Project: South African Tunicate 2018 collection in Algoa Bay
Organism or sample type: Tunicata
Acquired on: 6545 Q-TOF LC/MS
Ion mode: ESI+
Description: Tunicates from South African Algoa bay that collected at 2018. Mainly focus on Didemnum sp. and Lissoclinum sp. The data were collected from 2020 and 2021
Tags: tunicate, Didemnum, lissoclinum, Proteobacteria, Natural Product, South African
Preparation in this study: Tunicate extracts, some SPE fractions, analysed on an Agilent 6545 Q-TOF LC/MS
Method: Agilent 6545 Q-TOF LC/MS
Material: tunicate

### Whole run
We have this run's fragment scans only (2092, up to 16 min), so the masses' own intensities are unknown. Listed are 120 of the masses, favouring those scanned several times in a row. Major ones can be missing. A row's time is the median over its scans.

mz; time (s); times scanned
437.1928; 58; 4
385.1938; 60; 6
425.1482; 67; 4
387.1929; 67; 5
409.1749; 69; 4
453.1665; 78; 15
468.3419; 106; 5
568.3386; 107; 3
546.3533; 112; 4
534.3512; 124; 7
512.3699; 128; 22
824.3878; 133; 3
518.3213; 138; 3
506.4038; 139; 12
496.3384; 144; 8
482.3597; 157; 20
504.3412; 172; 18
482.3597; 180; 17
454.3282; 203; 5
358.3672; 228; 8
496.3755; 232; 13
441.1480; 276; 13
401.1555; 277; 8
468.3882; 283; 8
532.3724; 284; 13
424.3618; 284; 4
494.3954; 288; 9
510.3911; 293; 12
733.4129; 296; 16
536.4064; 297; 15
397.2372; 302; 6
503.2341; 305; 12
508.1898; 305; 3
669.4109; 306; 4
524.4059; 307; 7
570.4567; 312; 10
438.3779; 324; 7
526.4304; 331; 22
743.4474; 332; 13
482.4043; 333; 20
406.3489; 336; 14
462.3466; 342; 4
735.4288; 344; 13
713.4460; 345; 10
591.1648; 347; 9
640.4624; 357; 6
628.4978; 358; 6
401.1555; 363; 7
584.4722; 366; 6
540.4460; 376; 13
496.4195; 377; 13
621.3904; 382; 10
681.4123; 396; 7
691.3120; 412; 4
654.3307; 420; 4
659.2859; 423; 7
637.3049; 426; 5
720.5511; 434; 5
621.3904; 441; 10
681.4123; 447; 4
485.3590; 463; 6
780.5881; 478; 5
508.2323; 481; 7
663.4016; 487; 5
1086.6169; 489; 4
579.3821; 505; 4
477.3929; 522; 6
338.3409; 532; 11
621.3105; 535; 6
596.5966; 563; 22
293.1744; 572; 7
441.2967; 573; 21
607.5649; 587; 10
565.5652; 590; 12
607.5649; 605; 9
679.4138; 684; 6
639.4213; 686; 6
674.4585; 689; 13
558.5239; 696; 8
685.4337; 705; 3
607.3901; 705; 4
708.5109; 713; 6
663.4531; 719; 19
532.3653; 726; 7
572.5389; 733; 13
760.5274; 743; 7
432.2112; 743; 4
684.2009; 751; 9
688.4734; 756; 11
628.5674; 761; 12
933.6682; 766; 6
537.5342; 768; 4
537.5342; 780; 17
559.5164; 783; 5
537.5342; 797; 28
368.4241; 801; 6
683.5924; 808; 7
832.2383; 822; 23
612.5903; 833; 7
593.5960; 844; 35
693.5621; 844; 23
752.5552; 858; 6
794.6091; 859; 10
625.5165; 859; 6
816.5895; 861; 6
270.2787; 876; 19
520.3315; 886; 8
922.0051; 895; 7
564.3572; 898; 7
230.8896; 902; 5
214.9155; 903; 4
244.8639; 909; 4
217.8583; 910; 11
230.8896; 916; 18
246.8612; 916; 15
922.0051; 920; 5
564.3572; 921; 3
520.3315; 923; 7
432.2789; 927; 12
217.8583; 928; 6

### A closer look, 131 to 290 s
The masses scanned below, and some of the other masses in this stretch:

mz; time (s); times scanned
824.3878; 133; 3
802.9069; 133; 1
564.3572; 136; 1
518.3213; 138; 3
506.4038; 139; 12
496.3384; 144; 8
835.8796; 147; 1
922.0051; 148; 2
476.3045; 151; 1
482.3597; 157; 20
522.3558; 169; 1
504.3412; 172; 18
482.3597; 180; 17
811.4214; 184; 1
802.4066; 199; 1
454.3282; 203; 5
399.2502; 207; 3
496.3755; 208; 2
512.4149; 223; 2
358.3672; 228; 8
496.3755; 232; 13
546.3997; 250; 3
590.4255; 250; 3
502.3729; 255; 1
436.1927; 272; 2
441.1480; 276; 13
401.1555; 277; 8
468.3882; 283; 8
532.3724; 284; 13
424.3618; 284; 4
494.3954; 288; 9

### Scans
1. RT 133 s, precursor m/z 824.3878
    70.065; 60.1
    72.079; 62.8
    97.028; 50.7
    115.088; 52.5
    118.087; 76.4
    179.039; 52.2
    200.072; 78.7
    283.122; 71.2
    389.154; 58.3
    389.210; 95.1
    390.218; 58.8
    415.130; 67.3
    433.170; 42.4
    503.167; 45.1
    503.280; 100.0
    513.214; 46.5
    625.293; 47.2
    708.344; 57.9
By mass alone: 118.087 C5H12NO2+, 70.065 C4H8N+.

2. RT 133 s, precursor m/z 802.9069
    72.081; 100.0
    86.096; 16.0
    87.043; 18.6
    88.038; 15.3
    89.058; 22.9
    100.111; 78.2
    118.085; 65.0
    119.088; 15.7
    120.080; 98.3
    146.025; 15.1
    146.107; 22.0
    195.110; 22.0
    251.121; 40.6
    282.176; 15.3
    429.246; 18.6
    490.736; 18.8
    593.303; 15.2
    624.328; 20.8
By mass alone: 120.080 C8H10N+, 118.085 C5H12NO2+, 87.043 C4H7O2+, 86.096 C5H12N+, 72.081 C4H10N+.

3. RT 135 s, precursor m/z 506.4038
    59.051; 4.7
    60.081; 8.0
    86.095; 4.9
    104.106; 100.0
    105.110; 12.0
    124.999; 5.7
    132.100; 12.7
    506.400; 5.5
By mass alone: 104.106 C5H14NO+, 60.081 C3H10N+. Tentative formulas, best first: C27H56NO7+ 0.16.

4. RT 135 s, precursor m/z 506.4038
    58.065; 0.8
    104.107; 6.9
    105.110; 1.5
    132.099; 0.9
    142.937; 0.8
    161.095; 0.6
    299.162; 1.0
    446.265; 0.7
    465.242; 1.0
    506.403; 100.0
By mass alone: 104.107 C5H14NO+, 58.065 C3H8N+.

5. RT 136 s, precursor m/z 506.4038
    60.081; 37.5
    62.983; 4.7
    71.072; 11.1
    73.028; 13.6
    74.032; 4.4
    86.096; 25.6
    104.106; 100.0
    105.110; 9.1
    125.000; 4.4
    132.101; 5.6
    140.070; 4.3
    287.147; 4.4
By mass alone: 104.106 C5H14NO+, 86.096 C5H12N+, 73.028 C3H5O2+, 60.081 C3H10N+. Tentative formulas, best first: C27H56NO7+ 0.57.

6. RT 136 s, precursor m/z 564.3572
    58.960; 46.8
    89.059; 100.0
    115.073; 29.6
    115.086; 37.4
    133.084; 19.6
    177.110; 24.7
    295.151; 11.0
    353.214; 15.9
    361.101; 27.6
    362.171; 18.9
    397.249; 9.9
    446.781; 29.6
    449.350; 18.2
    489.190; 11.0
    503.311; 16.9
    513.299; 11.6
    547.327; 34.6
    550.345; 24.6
Likely dodecaethylene glycol, OCCOCCOCCOCCOCCOCCOCCOCCOCCOCCOCCOCCO (C24H50O13, [M+NH4]+). Much of the strong signal is not assigned to this ion.

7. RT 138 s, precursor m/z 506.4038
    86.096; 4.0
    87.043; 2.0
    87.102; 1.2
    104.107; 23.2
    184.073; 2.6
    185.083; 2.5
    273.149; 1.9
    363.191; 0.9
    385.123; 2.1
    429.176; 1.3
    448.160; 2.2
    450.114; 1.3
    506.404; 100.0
By mass alone: 104.107 C5H14NO+, 86.096 C5H12N+. Tentative formulas, best first: C27H56NO7+ 0.29.

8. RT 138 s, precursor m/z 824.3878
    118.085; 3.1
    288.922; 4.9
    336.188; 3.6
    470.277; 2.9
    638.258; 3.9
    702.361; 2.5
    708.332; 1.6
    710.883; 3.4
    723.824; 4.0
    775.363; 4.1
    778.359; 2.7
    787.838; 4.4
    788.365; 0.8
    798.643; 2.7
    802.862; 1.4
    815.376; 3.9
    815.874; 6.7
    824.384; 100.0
Mass differences fit 2 H2O to 788.365. By mass alone: 118.085 C5H12NO2+.

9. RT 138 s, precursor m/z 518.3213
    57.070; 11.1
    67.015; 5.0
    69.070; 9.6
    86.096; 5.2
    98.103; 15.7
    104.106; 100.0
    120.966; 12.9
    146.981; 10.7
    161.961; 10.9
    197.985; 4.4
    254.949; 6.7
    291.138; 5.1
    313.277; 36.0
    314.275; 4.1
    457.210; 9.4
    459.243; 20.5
Probably LPC 16:0, C24H50NO7P, as [M+Na]+.
Fragment ions:
m/z 57.070 C4H9+
m/z 67.015 C2H4NaO+
m/z 69.070 C5H9+
m/z 86.096 C5H12N+
m/z 104.106 C5H14NO+
m/z 146.981 C2H5NaO4P+
m/z 313.277 C22H35N+•

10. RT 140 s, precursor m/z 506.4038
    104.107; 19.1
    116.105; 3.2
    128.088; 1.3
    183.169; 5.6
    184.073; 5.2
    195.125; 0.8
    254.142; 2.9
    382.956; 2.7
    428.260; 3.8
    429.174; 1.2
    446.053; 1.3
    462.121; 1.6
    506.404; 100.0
By mass alone: 104.107 C5H14NO+. Tentative formulas, best first: C27H56NO7+ 0.09.

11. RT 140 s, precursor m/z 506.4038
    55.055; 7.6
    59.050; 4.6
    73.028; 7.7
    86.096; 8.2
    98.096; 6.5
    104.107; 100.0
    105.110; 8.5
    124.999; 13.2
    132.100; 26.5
By mass alone: 104.107 C5H14NO+, 98.096 C6H12N+, 86.096 C5H12N+, 73.028 C3H5O2+, 55.055 C4H7+. Tentative formulas, best first: C27H56NO7+ 0.32.

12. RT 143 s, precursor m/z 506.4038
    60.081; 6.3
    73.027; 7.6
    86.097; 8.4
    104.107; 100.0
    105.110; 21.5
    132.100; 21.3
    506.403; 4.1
By mass alone: 104.107 C5H14NO+, 86.097 C5H12N+, 73.027 C3H5O2+, 60.081 C3H10N+.

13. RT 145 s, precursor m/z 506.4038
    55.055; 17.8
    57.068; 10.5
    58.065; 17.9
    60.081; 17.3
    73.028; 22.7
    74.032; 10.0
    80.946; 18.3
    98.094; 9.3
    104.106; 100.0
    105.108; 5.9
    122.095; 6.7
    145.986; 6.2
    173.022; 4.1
Tentative formulas, best first: C27H56NO7+ 0.59. Under C27H56NO7+: peaks explained: 73.028 C3H5O2+, 55.055 C4H7+.

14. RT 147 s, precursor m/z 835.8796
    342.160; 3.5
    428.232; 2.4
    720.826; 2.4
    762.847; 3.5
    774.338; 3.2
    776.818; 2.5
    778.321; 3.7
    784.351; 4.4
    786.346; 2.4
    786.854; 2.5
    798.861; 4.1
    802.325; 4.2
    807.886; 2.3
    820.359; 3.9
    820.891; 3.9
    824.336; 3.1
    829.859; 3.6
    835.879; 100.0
Mass differences fit CO to 807.886.

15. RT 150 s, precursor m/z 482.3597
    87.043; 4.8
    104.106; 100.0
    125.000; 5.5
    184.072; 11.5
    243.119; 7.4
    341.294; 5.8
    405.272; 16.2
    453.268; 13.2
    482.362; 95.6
Ion formula C24H53NO6P+; adduct and structure open. A better scan would help confirm this.

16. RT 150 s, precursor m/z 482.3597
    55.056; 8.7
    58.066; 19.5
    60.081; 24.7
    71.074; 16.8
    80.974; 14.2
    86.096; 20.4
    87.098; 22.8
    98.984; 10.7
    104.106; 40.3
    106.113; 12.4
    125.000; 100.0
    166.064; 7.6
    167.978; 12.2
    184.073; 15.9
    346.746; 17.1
Probably LPC O-16:0, C24H52NO6P, as [M+H]+. A better scan would help confirm this.
Fragment ions:
m/z 60.081 C3H10N+
m/z 80.974 H2O3P+
m/z 86.096 C5H12N+
m/z 98.984 H4O4P+
m/z 125.000 C2H6O4P+
m/z 184.073 C5H15NO4P+

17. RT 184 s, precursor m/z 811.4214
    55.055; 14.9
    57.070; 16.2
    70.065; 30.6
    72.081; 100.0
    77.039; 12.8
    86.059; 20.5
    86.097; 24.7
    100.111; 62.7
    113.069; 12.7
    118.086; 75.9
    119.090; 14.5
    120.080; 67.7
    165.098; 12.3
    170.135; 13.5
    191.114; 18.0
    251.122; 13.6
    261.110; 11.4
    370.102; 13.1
By mass alone: 120.080 C8H10N+, 118.086 C5H12NO2+, 100.111 C6H14N+, 86.097 C5H12N+, 77.039 C6H5+, 72.081 C4H10N+, 70.065 C4H8N+, 57.070 C4H9+, 55.055 C4H7+.

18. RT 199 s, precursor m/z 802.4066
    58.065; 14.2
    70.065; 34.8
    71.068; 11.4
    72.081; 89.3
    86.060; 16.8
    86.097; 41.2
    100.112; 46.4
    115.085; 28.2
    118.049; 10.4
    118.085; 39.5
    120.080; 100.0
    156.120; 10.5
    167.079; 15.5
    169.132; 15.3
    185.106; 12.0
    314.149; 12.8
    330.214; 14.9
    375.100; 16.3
By mass alone: 120.080 C8H10N+, 118.049 C4H8NO3+, 100.112 C6H14N+, 86.097 C5H12N+, 86.060 C4H8NO+, 72.081 C4H10N+, 70.065 C4H8N+, 58.065 C3H8N+.

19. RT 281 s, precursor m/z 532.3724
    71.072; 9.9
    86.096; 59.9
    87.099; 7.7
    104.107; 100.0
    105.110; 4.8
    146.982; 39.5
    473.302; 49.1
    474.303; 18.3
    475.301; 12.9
[M+Na]+ of LPC O-18:0, C26H56NO6P; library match, given at the level the spectrum supports. Class: ether lysophosphatidylcholine.
Fragment ions:
m/z 86.096 C5H12N+
m/z 104.107 C5H14NO+
m/z 146.982 C2H5NaO4P+
m/z 473.302 C23H47NaO6P+ loss of C3H9N

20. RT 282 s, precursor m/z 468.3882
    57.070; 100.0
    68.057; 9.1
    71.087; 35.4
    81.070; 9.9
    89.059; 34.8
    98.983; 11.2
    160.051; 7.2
C24H54NO7+; most likely C24H50O7 as [M+NH4]+. No structure assigned. Likely class: Organooxygen compounds.
Structure candidates for C24H50O7 [M+NH4]+, most likely first:
0.54 Hexaethylene glycol monododecyl ether, CCCCCCCCCCCCOCCOCCOCCOCCOCCOCCO
0.46 not listed
Fragment ions:
m/z 57.070 C4H9+
m/z 81.070 C6H9+

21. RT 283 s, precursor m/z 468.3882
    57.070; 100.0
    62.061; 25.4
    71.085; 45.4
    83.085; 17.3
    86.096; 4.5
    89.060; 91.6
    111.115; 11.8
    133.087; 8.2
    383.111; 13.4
Ion formula C24H54NO7+; adduct and structure open. Likely class: Organooxygen compounds.
Fragment ions:
m/z 57.070 C4H9+
m/z 71.085 C5H11+
m/z 83.085 C6H11+

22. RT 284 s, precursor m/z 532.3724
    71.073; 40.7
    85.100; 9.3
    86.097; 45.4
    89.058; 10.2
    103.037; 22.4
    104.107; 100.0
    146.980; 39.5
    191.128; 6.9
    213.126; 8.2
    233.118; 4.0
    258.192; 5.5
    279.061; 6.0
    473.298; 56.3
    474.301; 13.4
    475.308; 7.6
Level 3: C26H56NO6P | [M+Na]+ | LPC O-18:0 or isomer. Branching and the place of the chain on the backbone are not determined. Class: ether lysophosphatidylcholine.
Fragment ions:
m/z 86.097 C5H12N+
m/z 104.107 C5H14NO+
m/z 473.298 C23H47NaO6P+ loss of C3H9N

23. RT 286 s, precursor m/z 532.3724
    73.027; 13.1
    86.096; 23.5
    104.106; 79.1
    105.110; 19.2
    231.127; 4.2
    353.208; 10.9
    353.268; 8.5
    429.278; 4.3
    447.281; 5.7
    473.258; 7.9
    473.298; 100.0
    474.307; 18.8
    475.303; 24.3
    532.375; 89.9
[M+Na]+ of C26H56NO6P. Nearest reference: LPC O-18:0; the fit is partial. Belongs to ether lysophosphatidylcholine.
Fragment ions:
m/z 86.096 C5H12N+
m/z 104.106 C5H14NO+
m/z 473.298 C23H47NaO6P+ loss of C3H9N
m/z 532.375 precursor

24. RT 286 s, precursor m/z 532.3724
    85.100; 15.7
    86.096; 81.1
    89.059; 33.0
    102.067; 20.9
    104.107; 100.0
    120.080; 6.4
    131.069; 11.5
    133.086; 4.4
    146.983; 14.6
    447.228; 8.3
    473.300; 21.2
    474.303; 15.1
Tentative: LPC O-18:0 (C26H56NO6P, [M+Na]+). Class: ether lysophosphatidylcholine.
Fragment ions:
m/z 86.096 C5H12N+
m/z 104.107 C5H14NO+
m/z 146.983 C4H4O4P+
m/z 473.300 C23H47NaO6P+ loss of C3H9N

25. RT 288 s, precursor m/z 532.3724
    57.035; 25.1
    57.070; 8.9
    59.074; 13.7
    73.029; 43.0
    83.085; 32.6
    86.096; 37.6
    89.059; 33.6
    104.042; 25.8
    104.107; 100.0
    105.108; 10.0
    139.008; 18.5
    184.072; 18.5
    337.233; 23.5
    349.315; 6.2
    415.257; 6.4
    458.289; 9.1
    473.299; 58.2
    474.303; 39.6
A weak lead: LPC O-18:0, C26H56NO6P, [M+Na]+.
Fragment ions:
m/z 57.070 C4H9+
m/z 73.029 C3H5O2+
m/z 83.085 C6H11+
m/z 86.096 C5H12N+
m/z 104.107 C5H14NO+
m/z 415.257 C20H41NaO5P+
m/z 473.299 C23H47NaO6P+ loss of C3H9N

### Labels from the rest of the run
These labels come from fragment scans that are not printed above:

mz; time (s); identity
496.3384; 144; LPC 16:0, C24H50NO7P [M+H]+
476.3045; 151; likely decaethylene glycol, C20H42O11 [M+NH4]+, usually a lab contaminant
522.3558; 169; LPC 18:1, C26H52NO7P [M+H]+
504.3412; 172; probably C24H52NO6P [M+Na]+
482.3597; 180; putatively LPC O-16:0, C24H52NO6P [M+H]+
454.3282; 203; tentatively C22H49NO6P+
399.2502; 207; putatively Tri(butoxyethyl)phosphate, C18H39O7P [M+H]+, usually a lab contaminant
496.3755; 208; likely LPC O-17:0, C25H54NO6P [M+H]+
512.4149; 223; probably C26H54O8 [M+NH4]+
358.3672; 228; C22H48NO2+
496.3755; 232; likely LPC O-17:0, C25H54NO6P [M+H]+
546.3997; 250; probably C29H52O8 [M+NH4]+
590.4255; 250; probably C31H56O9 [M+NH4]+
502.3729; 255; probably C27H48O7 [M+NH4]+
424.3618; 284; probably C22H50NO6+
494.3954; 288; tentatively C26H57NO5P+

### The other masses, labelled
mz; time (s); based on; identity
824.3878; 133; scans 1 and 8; unknown
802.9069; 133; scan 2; unknown
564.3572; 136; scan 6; likely dodecaethylene glycol, C24H50O13 [M+NH4]+ (the spectrum may be mixed), usually a lab contaminant
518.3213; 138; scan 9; likely LPC 16:0, C24H50NO7P [M+Na]+
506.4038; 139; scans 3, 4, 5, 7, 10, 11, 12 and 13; unknown
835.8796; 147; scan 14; unknown
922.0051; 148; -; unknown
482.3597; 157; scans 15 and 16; likely LPC O-16:0, C24H52NO6P [M+H]+
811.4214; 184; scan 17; unknown
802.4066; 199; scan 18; unknown
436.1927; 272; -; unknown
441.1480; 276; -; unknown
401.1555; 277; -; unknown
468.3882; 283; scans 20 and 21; probably C24H50O7 [M+NH4]+
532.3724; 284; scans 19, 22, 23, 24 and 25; putatively LPC O-18:0, C26H56NO6P [M+Na]+